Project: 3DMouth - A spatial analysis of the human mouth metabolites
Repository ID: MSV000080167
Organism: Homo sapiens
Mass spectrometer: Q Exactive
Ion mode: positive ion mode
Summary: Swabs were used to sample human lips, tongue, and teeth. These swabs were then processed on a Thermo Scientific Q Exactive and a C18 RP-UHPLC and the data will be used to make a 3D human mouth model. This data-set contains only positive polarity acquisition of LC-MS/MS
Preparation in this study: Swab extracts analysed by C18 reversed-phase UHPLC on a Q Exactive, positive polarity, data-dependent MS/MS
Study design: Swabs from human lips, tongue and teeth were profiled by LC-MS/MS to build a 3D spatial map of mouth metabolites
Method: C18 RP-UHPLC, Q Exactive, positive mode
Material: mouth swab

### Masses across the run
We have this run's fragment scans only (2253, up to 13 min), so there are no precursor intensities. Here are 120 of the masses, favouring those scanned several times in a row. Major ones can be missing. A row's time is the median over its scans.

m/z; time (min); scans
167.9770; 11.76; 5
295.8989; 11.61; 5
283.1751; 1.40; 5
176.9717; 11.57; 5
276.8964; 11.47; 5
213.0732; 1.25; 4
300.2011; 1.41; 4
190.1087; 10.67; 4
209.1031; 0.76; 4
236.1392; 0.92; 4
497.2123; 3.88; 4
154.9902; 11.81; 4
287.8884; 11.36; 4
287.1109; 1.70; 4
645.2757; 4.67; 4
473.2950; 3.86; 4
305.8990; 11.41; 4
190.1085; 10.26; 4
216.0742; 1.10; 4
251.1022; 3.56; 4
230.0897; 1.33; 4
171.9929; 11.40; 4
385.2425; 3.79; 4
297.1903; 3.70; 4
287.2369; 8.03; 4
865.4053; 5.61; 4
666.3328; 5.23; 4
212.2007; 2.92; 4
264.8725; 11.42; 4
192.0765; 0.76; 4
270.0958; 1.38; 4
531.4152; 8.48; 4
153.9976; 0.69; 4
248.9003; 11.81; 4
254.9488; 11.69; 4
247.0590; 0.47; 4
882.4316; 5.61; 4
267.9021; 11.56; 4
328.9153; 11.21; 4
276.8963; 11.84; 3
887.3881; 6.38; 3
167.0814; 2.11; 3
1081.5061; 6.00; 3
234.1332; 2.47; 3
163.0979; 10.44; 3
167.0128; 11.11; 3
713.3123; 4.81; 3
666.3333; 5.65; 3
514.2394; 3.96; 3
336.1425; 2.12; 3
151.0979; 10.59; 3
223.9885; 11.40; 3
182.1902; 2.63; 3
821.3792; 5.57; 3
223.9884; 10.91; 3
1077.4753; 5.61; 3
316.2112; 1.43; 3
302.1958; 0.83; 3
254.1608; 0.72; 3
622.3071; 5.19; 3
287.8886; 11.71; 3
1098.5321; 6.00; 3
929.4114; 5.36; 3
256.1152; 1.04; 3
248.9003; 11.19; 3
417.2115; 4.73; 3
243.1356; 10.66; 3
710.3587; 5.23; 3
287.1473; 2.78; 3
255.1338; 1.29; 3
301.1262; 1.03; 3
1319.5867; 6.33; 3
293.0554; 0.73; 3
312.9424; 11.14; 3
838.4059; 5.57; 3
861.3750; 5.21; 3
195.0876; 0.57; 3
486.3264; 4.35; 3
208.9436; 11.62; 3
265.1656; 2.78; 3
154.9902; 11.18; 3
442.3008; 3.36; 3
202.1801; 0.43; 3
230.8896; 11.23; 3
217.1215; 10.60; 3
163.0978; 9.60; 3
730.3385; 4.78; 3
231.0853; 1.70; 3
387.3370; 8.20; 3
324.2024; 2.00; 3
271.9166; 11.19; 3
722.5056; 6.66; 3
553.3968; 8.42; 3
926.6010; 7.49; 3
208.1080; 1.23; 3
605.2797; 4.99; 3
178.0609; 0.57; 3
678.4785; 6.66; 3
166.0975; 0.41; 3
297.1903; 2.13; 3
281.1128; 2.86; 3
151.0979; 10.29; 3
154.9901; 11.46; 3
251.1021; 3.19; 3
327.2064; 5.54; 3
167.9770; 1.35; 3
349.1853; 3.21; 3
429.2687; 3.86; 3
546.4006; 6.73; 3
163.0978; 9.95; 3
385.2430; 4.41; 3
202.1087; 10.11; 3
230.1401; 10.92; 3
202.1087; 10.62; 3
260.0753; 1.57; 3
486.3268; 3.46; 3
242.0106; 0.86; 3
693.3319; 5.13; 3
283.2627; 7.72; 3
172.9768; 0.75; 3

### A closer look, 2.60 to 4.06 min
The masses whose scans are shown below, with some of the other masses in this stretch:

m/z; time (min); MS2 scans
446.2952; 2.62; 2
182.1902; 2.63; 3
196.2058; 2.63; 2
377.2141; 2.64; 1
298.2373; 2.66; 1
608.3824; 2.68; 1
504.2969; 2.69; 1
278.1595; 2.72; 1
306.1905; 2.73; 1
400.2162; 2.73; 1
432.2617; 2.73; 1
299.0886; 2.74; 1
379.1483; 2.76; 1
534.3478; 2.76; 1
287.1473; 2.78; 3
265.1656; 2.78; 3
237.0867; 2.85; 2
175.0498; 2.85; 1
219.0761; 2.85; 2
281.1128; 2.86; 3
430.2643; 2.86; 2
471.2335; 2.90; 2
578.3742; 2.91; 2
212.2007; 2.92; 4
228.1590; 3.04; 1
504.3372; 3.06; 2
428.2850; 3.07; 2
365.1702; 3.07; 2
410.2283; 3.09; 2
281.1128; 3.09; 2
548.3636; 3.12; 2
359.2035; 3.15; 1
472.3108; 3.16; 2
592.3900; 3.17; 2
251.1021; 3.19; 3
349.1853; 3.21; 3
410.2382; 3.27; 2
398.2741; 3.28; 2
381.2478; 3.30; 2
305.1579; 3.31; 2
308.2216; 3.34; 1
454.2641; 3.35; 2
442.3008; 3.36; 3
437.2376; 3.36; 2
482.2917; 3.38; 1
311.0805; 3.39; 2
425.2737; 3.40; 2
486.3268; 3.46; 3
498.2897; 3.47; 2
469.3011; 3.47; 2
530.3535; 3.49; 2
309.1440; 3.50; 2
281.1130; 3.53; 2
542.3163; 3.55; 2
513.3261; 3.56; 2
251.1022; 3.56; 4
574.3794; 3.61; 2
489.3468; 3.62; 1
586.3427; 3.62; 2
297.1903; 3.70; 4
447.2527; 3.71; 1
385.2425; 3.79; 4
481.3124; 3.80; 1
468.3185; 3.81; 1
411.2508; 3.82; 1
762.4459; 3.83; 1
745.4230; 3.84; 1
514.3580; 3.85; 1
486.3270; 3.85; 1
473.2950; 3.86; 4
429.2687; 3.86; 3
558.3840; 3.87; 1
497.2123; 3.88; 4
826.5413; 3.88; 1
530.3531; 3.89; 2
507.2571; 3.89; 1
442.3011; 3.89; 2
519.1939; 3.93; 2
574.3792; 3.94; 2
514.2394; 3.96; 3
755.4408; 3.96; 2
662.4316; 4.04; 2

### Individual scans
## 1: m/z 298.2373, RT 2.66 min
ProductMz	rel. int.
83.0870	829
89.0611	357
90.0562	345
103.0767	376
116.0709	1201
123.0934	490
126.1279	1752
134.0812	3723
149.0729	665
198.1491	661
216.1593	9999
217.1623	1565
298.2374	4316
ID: The ion is C17H32NO3+.
Assigned peaks:
  83.0870 C6H11+
  116.0709 C5H10NO2+
  126.1279 C8H16N+
  134.0812 C5H12NO3+
  198.1491 C11H20NO2+
  216.1593 C11H22NO3+
  298.2374 precursor

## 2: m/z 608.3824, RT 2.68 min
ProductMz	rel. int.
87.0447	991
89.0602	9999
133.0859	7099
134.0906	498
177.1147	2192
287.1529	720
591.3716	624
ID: The ion is C26H58NO14+. Likely class: Organooxygen compounds.
Assigned peaks:
  87.0447 C4H7O2+
  89.0602 C4H9O2+

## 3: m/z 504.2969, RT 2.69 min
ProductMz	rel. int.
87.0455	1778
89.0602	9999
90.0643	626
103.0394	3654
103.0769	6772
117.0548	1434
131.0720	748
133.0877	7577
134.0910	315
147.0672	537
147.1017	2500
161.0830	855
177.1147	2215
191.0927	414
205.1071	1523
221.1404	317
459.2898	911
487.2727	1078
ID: The ion is C21H46NO12+. Likely class: Carboxylic acids and derivatives.
Assigned peaks:
  87.0455 C4H7O2+
  89.0602 C4H9O2+
  103.0394 C4H7O3+
  103.0769 C5H11O2+
  117.0548 C5H9O3+
  131.0720 C6H11O3+
  147.1017 C7H15O3+
  191.0927 C8H15O5+
  205.1071 C9H17O5+
  487.2727 C21H43O12+

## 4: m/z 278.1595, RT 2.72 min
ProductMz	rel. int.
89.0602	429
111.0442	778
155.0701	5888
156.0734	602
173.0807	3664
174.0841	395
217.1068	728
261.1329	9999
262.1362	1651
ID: [M+NH4]+ of C12H20O6; best candidate, uncertain: 1,4,7,10-tetraoxacyclohexadecane-11,16-dione, O=C1CCCCC(=O)OCCOCCOCCO1.
Chance of each structure for C12H20O6 [M+NH4]+:
  0.61 1,4,7,10-tetraoxacyclohexadecane-11,16-dione, O=C1CCCCC(=O)OCCOCCOCCO1
  0.39 none of these
Assigned peaks:
  89.0602 C4H9O2+
  111.0442 C6H7O2+
  173.0807 C8H13O4+
  217.1068 C10H17O5+
  261.1329 C12H21O6+

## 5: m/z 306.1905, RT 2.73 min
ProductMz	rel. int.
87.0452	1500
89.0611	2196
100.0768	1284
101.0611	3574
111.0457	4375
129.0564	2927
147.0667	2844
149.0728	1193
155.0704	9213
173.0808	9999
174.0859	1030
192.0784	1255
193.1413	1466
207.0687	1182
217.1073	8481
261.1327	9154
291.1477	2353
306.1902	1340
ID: Best ion formula, uncertain: C14H28NO6+. This scan alone may not settle the call.
Assigned peaks:
  87.0452 C4H7O2+
  89.0611 C4H9O2+
  101.0611 C5H9O2+
  111.0457 C6H7O2+
  129.0564 C6H9O3+
  147.0667 C6H11O4+
  173.0808 C8H13O4+
  217.1073 C10H17O5+
  261.1327 C12H21O6+
  306.1902 precursor

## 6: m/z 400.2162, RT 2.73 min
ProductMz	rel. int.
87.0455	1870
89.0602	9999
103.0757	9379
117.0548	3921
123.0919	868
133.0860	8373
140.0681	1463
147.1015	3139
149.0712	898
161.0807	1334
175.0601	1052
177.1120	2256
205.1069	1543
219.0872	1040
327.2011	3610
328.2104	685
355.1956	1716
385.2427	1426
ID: Neutral losses: CH3NO to 355.1956. Low-mass fragments fit 123.0919 C7H11N2+, 117.0548 C5H9O3+, 89.0602 C4H9O2+, 87.0455 C4H7O2+. Commonly read as 89.0602 (polyethylene glycol unit), though other structures fit. No confident formula. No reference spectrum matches.

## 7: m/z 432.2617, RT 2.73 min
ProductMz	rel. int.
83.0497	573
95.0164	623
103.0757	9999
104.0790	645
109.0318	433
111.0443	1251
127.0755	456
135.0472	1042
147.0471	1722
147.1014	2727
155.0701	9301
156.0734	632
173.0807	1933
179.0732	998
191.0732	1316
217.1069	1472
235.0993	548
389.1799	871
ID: No confident formula. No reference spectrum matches.

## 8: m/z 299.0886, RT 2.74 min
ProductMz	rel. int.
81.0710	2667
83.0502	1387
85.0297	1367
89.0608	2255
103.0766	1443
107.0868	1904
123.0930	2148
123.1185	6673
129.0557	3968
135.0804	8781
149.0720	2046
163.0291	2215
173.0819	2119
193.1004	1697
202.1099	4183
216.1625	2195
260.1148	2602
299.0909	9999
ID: Elutes with scan 4, and together they fit one molecule, C12H20O6, as [M+NH4]+ there and [M+K]+ here. [M+K]+ of C12H20O6; best candidate, uncertain: 1,4,7,10-tetraoxacyclohexadecane-11,16-dione, O=C1CCCCC(=O)OCCOCCOCCO1. This ion alone may not settle the call.
Assigned peaks:
  81.0710 C6H9+
  83.0502 C5H7O+
  85.0297 C4H5O2+
  89.0608 C4H9O2+
  103.0766 C5H11O2+
  107.0868 C8H11+
  123.1185 C9H15+
  129.0557 C6H9O3+
  135.0804 C9H11O+
  149.0720 C8H14K+
  173.0819 C8H13O4+
  193.1004 C10H18KO+
  299.0909 precursor

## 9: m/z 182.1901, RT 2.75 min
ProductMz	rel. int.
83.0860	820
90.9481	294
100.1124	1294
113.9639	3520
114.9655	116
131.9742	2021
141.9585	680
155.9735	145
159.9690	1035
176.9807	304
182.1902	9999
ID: The ion is C12H24N+.

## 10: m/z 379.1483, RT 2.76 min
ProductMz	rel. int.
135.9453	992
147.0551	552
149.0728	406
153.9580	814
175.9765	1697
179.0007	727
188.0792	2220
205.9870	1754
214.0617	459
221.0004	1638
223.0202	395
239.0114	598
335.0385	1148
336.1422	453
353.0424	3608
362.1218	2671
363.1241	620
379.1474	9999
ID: Best ion formula, uncertain: C17H20N6NaO3+.

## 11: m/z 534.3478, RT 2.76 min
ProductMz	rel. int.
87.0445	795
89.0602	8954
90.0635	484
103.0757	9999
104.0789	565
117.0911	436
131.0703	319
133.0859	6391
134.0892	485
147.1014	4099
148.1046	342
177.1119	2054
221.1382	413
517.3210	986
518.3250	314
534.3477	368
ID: [M+NH4]+ of C23H48O12, probably COCCOCCOCCOCCOCCOCCOCCOCCOCCOCCOCCO. Likely class: Organooxygen compounds.
Chance of each structure for C23H48O12 [M+NH4]+:
  0.77 COCCOCCOCCOCCOCCOCCOCCOCCOCCOCCOCCO
  0.23 none of these
Assigned peaks:
  87.0445 C4H7O2+
  89.0602 C4H9O2+
  103.0757 C5H11O2+ from *CCOCCOC
  117.0911 C6H13O2+
  147.1014 C7H15O3+ from *CCOCCOCCOC
  177.1119 C8H17O4+
  221.1382 C10H21O5+
  517.3210 C23H49O12+
  534.3477 precursor

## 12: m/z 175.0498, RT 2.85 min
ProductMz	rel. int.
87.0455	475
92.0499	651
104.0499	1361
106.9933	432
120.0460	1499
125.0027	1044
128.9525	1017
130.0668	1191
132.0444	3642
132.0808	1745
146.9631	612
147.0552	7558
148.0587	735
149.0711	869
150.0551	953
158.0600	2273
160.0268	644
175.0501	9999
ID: C9H7N2O2+; most likely C9H6N2O2 as [M+H]+. No structure assigned.
Assigned peaks:
  92.0499 C6H6N+
  104.0499 C7H6N+
  120.0460 C7H6NO+
  132.0444 C8H6NO+
  147.0552 C8H7N2O+
  175.0501 precursor

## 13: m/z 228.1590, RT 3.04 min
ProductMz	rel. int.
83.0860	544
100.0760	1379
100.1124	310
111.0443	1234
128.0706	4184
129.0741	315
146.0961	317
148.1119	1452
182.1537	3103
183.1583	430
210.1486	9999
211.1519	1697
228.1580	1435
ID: C12H22NO3+; most likely C12H21NO3 as [M+H]+. No structure assigned. Likely class: Fatty Acyls.
Chance of each structure for C12H21NO3 [M+H]+:
  0.24 6-(cyclohexylamino)-6-oxohexanoic acid, O=C(O)CCCCC(=O)NC1CCCCC1
  0.76 none of these
Assigned peaks:
  83.0860 C6H11+
  100.0760 C5H10NO+
  111.0443 C6H7O2+
  128.0706 C6H10NO2+
  148.1119 C10H14N+
  182.1537 C11H20NO+
  210.1486 C12H20NO2+
  228.1580 precursor

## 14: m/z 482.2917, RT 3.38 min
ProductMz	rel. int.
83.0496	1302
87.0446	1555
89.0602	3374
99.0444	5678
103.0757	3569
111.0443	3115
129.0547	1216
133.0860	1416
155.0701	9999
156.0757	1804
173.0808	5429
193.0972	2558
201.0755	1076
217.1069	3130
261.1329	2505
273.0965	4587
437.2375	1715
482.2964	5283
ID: The ion is C22H44NO10+.
Assigned peaks:
  83.0496 C5H7O+
  87.0446 C4H7O2+
  89.0602 C4H9O2+
  99.0444 C5H7O2+
  103.0757 C5H11O2+
  111.0443 C6H7O2+
  129.0547 C6H9O3+
  173.0808 C8H13O4+
  201.0755 C9H13O5+
  217.1069 C10H17O5+
  261.1329 C12H21O6+
  437.2375 C20H37O10+
  482.2964 precursor

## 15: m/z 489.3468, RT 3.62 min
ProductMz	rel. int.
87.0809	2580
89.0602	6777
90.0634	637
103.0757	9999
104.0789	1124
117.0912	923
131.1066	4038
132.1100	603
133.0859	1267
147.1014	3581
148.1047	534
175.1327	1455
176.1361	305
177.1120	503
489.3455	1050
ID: Best ion formula, uncertain: C22H50NO10+. What was isolated is the M+1 isotope of that ion.

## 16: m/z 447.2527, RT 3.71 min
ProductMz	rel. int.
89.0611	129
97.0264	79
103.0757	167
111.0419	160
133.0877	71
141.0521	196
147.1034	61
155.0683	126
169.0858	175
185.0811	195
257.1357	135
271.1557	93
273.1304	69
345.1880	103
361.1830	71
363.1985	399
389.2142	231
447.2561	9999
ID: C20H40NaO9+; most likely C20H40O9 as [M+Na]+. No structure assigned. Likely class: Organooxygen compounds.
Assigned peaks:
  89.0611 C4H9O2+
  97.0264 C3H6NaO2+
  103.0757 C5H11O2+
  111.0419 C4H8NaO2+
  141.0521 C5H10NaO3+
  147.1034 C7H15O3+
  169.0858 C9H13O3+
  185.0811 C9H13O4+
  257.1357 C11H22NaO5+
  273.1304 C11H22NaO6+
  345.1880 C15H30NaO7+
  361.1830 C15H30NaO8+
  363.1985 C15H32NaO8+
  389.2142 C17H34NaO8+
  447.2561 precursor

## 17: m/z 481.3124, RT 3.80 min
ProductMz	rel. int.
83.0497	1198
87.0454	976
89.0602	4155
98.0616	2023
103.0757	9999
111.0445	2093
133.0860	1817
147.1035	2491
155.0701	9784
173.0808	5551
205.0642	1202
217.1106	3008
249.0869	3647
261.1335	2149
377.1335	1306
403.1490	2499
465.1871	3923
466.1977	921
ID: Best ion formula, uncertain: C25H46NaO7+. This spectrum alone may not be enough to confirm it.
Assigned peaks:
  83.0497 C5H7O+
  87.0454 C4H7O2+
  103.0757 C5H11O2+
  111.0445 C6H7O2+
  147.1035 C7H15O3+
  173.0808 C8H13O4+

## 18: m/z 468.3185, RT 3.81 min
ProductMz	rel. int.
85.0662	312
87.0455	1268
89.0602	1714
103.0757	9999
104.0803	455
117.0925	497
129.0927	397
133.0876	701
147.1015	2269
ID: Best ion formula, uncertain: C22H46NO9+. This ion alone may not settle the call.
Assigned peaks:
  87.0455 C4H7O2+
  89.0602 C4H9O2+
  103.0757 C5H11O2+
  117.0925 C6H13O2+
  147.1015 C7H15O3+

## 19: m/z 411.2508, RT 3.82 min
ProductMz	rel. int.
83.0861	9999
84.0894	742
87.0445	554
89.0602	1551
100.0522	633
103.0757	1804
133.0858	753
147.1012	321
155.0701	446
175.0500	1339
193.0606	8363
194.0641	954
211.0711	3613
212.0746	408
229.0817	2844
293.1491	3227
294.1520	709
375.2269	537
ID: Low-mass fragments fit 89.0602 C4H9O2+, 87.0445 C4H7O2+, 83.0861 C6H11+. Commonly read as 89.0602 (polyethylene glycol unit), though other structures fit. Ranked ion formulas (unconfirmed): C21H35N2O6+ 0.34. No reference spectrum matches.

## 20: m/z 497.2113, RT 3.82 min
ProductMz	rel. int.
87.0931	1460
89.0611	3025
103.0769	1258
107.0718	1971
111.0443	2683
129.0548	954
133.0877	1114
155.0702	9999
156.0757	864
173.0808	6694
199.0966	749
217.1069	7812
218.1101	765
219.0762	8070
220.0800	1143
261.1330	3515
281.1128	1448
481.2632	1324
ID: Likely magnesium adduct ion: MgC17H37N4O9S+.

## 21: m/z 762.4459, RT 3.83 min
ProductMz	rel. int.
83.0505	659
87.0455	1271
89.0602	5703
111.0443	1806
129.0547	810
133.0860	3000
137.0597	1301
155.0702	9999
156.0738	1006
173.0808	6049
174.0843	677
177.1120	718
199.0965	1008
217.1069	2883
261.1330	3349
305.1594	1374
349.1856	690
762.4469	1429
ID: Best ion formula, uncertain: C34H68NO17+. This ion alone may not settle the call.
Assigned peaks:
  83.0505 C5H7O+
  87.0455 C4H7O2+
  89.0602 C4H9O2+
  111.0443 C6H7O2+
  129.0547 C6H9O3+
  137.0597 C8H9O2+
  173.0808 C8H13O4+
  177.1120 C8H17O4+
  199.0965 C10H15O4+
  217.1069 C10H17O5+
  261.1330 C12H21O6+
  305.1594 C14H25O7+
  349.1856 C16H29O8+
  762.4469 precursor

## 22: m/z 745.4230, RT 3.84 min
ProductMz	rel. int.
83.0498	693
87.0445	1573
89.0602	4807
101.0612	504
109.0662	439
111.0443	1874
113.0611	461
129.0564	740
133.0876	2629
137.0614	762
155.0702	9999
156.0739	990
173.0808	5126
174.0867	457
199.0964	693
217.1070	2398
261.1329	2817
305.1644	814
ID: Best ion formula, uncertain: C34H65O17+.
Assigned peaks:
  83.0498 C5H7O+
  87.0445 C4H7O2+
  89.0602 C4H9O2+
  101.0612 C5H9O2+
  109.0662 C7H9O+
  111.0443 C6H7O2+
  113.0611 C6H9O2+
  129.0564 C6H9O3+
  137.0614 C8H9O2+
  173.0808 C8H13O4+
  199.0964 C10H15O4+
  217.1070 C10H17O5+
  261.1329 C12H21O6+

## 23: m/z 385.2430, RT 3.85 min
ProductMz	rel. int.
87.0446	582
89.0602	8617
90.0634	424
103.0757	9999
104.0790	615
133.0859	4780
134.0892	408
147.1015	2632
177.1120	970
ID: [M+H]+ of C17H36O9; best candidate, uncertain: COCCOCCOCCOCCOCCOCCOCCOCCO. Likely class: Organooxygen compounds.
Chance of each structure for C17H36O9 [M+H]+:
  0.53 COCCOCCOCCOCCOCCOCCOCCOCCO
  0.47 none of these
Assigned peaks:
  87.0446 C4H7O2+
  89.0602 C4H9O2+
  103.0757 C5H11O2+
  147.1015 C7H15O3+
  177.1120 C8H17O4+

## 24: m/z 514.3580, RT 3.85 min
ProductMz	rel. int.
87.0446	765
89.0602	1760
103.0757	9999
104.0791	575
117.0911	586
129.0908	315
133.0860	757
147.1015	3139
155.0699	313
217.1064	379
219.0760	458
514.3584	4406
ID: Best ion formula, uncertain: C24H52NO10+. This ion alone may not settle the call.
Assigned peaks:
  87.0446 C4H7O2+
  89.0602 C4H9O2+
  103.0757 C5H11O2+
  117.0911 C6H13O2+
  147.1015 C7H15O3+
  514.3584 precursor

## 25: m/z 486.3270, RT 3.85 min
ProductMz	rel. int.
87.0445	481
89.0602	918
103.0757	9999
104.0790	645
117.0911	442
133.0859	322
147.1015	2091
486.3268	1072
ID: [M+NH4]+ of C22H44O10; best candidate, uncertain: C=CCOCCOCCOCCOCCOCCOCCOCCOCCOCCOC. Likely class: Organooxygen compounds.
Chance of each structure for C22H44O10 [M+NH4]+:
  0.58 C=CCOCCOCCOCCOCCOCCOCCOCCOCCOCCOC
  0.42 none of these
Assigned peaks:
  87.0445 C4H7O2+
  89.0602 C4H9O2+
  103.0757 C5H11O2+
  117.0911 C6H13O2+
  147.1015 C7H15O3+
  486.3268 precursor

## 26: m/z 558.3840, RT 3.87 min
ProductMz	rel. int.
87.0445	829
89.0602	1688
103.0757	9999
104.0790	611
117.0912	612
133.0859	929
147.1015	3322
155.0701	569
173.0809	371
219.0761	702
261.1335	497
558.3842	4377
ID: C26H56NO11+; most likely C26H52O11 as [M+NH4]+. No structure assigned.
Chance of each structure:
  0.08 COCCOCCOCCOCCOCCOCCOCCOCCOCCCCC(=O)OC(C)(C)C as [M+NH4]+ (in silico)
  0.07 CCCNCCOCCOCCOCCOCCOCCOCCOCCOCCOCCOCCOC as [M+H]+
  0.03 COCCOCCOCCOCCOCCOCCOCCOCCOC(C)C(=O)OC(C)CC(C)C as [M+NH4]+
  0.82 none of these
Assigned peaks:
  87.0445 C4H7O2+
  89.0602 C4H9O2+
  103.0757 C5H11O2+
  117.0912 C6H13O2+
  147.1015 C7H15O3+
  261.1335 C12H21O6+
  558.3842 precursor

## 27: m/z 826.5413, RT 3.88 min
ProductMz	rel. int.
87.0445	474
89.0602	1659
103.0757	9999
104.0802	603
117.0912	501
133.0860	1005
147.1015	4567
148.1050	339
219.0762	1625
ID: Best ion formula, uncertain: C37H80NO18+.
Chance of each structure for C37H76O18 [M+NH4]+:
  0.13 CCOCCOCCOCCOCCOCCOCCOCCOCCOCCOCCOCCOCCOCCOCCOCCOCCOCCOC
  0.87 none of these
Assigned peaks:
  87.0445 C4H7O2+
  89.0602 C4H9O2+
  103.0757 C5H11O2+
  117.0912 C6H13O2+
  147.1015 C7H15O3+

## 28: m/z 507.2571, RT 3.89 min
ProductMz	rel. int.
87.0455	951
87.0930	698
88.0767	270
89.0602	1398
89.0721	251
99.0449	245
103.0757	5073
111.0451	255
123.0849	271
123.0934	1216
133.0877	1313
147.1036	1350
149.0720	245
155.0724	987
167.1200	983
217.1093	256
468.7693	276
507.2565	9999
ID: Elutes with scan 25, and together they fit one molecule, C22H44O10, as [M+NH4]+ there and [M+K]+ here. [M+K]+ of C22H44O10; best candidate, uncertain: C=CCOCCOCCOCCOCCOCCOCCOCCOCCOCCOC. Likely class: Organooxygen compounds. This ion alone may not settle the call.
Assigned peaks:
  87.0455 C4H7O2+
  89.0602 C4H9O2+
  99.0449 C5H7O2+
  103.0757 C5H11O2+
  111.0451 C6H7O2+
  149.0720 C8H14K+
  167.1200 C9H20K+
  217.1093 C10H17O5+
  507.2565 precursor

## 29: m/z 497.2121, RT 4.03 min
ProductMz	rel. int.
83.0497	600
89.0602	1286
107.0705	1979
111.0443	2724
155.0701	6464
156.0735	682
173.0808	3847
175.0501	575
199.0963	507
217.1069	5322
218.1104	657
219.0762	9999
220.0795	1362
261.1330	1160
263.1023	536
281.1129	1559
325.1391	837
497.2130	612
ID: Likely magnesium adduct ion: MgC17H37N4O9S+.

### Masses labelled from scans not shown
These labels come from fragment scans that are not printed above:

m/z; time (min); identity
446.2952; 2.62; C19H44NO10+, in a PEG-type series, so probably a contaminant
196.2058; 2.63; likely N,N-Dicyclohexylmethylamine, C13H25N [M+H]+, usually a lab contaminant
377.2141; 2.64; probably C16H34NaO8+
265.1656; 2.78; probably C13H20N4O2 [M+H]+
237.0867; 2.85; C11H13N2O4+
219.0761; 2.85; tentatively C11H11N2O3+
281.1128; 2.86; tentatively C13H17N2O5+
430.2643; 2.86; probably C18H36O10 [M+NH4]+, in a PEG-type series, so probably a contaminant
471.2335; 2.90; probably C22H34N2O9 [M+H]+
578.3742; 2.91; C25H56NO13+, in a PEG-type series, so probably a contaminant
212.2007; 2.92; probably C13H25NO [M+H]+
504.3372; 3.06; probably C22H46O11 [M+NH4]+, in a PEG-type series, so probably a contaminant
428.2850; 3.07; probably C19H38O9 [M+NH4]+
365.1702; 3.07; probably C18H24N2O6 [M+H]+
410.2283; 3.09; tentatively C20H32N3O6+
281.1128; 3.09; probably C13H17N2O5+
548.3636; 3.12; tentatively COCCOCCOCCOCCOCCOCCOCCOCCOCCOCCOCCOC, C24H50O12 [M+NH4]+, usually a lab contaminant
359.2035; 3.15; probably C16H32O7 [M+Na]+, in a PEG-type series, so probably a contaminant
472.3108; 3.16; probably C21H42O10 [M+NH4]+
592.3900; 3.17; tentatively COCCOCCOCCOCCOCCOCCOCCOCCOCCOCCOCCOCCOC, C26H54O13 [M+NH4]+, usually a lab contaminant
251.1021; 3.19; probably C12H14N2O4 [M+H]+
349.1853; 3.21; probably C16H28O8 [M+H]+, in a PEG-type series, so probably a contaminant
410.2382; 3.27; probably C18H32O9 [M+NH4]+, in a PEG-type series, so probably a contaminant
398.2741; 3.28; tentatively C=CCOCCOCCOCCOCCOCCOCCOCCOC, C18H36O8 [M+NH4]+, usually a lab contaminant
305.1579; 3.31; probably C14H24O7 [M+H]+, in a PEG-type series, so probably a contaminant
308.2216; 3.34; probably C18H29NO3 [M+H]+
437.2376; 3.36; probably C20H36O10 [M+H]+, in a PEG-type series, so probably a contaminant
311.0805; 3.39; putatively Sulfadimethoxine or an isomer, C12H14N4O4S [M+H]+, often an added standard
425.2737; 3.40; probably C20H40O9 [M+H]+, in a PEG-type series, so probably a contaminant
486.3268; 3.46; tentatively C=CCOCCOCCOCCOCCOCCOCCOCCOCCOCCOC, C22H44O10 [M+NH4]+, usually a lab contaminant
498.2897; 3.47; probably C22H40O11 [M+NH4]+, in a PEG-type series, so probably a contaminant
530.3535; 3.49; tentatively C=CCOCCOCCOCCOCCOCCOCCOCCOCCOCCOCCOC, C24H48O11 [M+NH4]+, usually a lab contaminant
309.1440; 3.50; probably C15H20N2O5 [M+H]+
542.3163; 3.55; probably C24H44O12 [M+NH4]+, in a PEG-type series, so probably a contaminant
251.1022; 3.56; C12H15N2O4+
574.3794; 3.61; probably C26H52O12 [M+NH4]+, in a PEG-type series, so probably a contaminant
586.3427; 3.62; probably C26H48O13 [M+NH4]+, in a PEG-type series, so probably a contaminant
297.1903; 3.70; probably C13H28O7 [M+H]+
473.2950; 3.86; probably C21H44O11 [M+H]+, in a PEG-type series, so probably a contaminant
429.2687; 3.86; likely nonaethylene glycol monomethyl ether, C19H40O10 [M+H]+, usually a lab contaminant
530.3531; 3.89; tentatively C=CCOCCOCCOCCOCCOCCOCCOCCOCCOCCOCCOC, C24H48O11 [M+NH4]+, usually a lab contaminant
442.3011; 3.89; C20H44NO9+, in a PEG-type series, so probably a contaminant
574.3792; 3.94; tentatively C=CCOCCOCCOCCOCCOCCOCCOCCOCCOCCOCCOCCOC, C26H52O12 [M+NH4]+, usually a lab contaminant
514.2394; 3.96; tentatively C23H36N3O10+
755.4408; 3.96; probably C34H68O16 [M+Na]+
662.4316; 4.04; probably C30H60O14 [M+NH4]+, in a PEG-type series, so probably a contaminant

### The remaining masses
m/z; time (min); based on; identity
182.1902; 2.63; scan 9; probably C12H24N+
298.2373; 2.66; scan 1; C17H32NO3+
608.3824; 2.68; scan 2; C26H58NO14+
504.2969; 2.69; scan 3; C21H46NO12+
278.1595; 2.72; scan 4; tentatively 1,4,7,10-tetraoxacyclohexadecane-11,16-dione, C12H20O6 [M+NH4]+, usually a lab contaminant
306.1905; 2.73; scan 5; tentatively C14H28NO6+, in a PEG-type series, so probably a contaminant
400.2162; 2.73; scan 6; unknown
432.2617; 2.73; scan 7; unknown
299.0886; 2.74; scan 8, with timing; probably [M+K]+ of the molecule that gives 278.1595 (tentatively 1,4,7,10-tetraoxacyclohexadecane-11,16-dione), usually a lab contaminant
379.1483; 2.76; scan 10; tentatively C17H20N6NaO3+
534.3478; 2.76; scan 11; likely COCCOCCOCCOCCOCCOCCOCCOCCOCCOCCOCCO, C23H48O12 [M+NH4]+, usually a lab contaminant
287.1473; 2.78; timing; probably [M+Na]+ of the molecule that gives 265.1656 (C13H20N4O2)
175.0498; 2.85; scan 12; probably C9H6N2O2 [M+H]+
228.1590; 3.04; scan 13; probably C12H21NO3 [M+H]+
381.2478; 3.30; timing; probably [M+H]+ of the molecule that gives 398.2741 (tentatively C=CCOCCOCCOCCOCCOCCOCCOCCOC), usually a lab contaminant
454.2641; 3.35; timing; probably [M+NH4]+ of the molecule that gives 437.2376 (C20H36O10), in a PEG-type series, so probably a contaminant
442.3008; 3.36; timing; probably [M+NH4]+ of the molecule that gives 425.2737 (C20H40O9), in a PEG-type series, so probably a contaminant
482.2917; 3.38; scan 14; C22H44NO10+
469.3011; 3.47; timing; probably [M+H]+ of the molecule that gives 486.3268 (tentatively C=CCOCCOCCOCCOCCOCCOCCOCCOCCOCCOC), usually a lab contaminant
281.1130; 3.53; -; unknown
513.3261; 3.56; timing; probably [M+H]+ of the molecule that gives 530.3535 (tentatively C=CCOCCOCCOCCOCCOCCOCCOCCOCCOCCOCCOC), usually a lab contaminant
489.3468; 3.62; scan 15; perhaps an isotope peak of C22H50NO10+
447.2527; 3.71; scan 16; probably C20H40O9 [M+Na]+, in a PEG-type series, so probably a contaminant
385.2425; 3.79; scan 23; tentatively COCCOCCOCCOCCOCCOCCOCCOCCO, C17H36O9 [M+H]+, usually a lab contaminant
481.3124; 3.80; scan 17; tentatively C25H46NaO7+
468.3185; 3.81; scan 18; tentatively C22H46NO9+
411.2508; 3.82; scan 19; unknown
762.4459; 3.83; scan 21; tentatively C34H68NO17+, in a PEG-type series, so probably a contaminant
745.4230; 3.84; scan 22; tentatively C34H65O17+, in a PEG-type series, so probably a contaminant
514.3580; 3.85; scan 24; tentatively C24H52NO10+, in a PEG-type series, so probably a contaminant
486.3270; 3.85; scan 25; tentatively C=CCOCCOCCOCCOCCOCCOCCOCCOCCOCCOC, C22H44O10 [M+NH4]+, usually a lab contaminant
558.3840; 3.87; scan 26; probably C26H52O11 [M+NH4]+, in a PEG-type series, so probably a contaminant
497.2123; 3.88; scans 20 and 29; probably a magnesium adduct ion
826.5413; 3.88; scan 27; tentatively C37H80NO18+
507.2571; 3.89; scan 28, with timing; probably [M+K]+ of the molecule that gives 486.3270 (tentatively C=CCOCCOCCOCCOCCOCCOCCOCCOCCOCCOC), usually a lab contaminant
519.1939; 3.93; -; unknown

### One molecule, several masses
- At 2.72 min, 2 masses probably come from one molecule, tentatively 1,4,7,10-tetraoxacyclohexadecane-11,16-dione (C12H20O6), usually a lab contaminant: 278.1595 [M+NH4]+ and 299.0886 [M+K]+.
- At 2.78 min, 2 masses probably come from one molecule, C13H20N4O2: 265.1656 [M+H]+ and 287.1473 [M+Na]+.
- At 3.28 min, 2 masses probably come from one molecule, tentatively C=CCOCCOCCOCCOCCOCCOCCOCCOC (C18H36O8), usually a lab contaminant: 398.2741 [M+NH4]+ and 381.2478 [M+H]+.
- At 3.36 min, 2 masses probably come from one molecule, C20H36O10, in a PEG-type series, so probably a contaminant: 437.2376 [M+H]+ and 454.2641 [M+NH4]+.
- At 3.40 min, 2 masses probably come from one molecule, C20H40O9, in a PEG-type series, so probably a contaminant: 425.2737 [M+H]+ and 442.3008 [M+NH4]+.
- At 3.46 min, 2 masses probably come from one molecule, tentatively C=CCOCCOCCOCCOCCOCCOCCOCCOCCOCCOC (C22H44O10), usually a lab contaminant: 486.3268 [M+NH4]+ and 469.3011 [M+H]+.
- At 3.49 min, 2 masses probably come from one molecule, tentatively C=CCOCCOCCOCCOCCOCCOCCOCCOCCOCCOCCOC (C24H48O11), usually a lab contaminant: 530.3535 [M+NH4]+ and 513.3261 [M+H]+.
- At 3.85 min, 2 masses probably come from one molecule, tentatively C=CCOCCOCCOCCOCCOCCOCCOCCOCCOCCOC (C22H44O10), usually a lab contaminant: 486.3270 [M+NH4]+ and 507.2571 [M+K]+.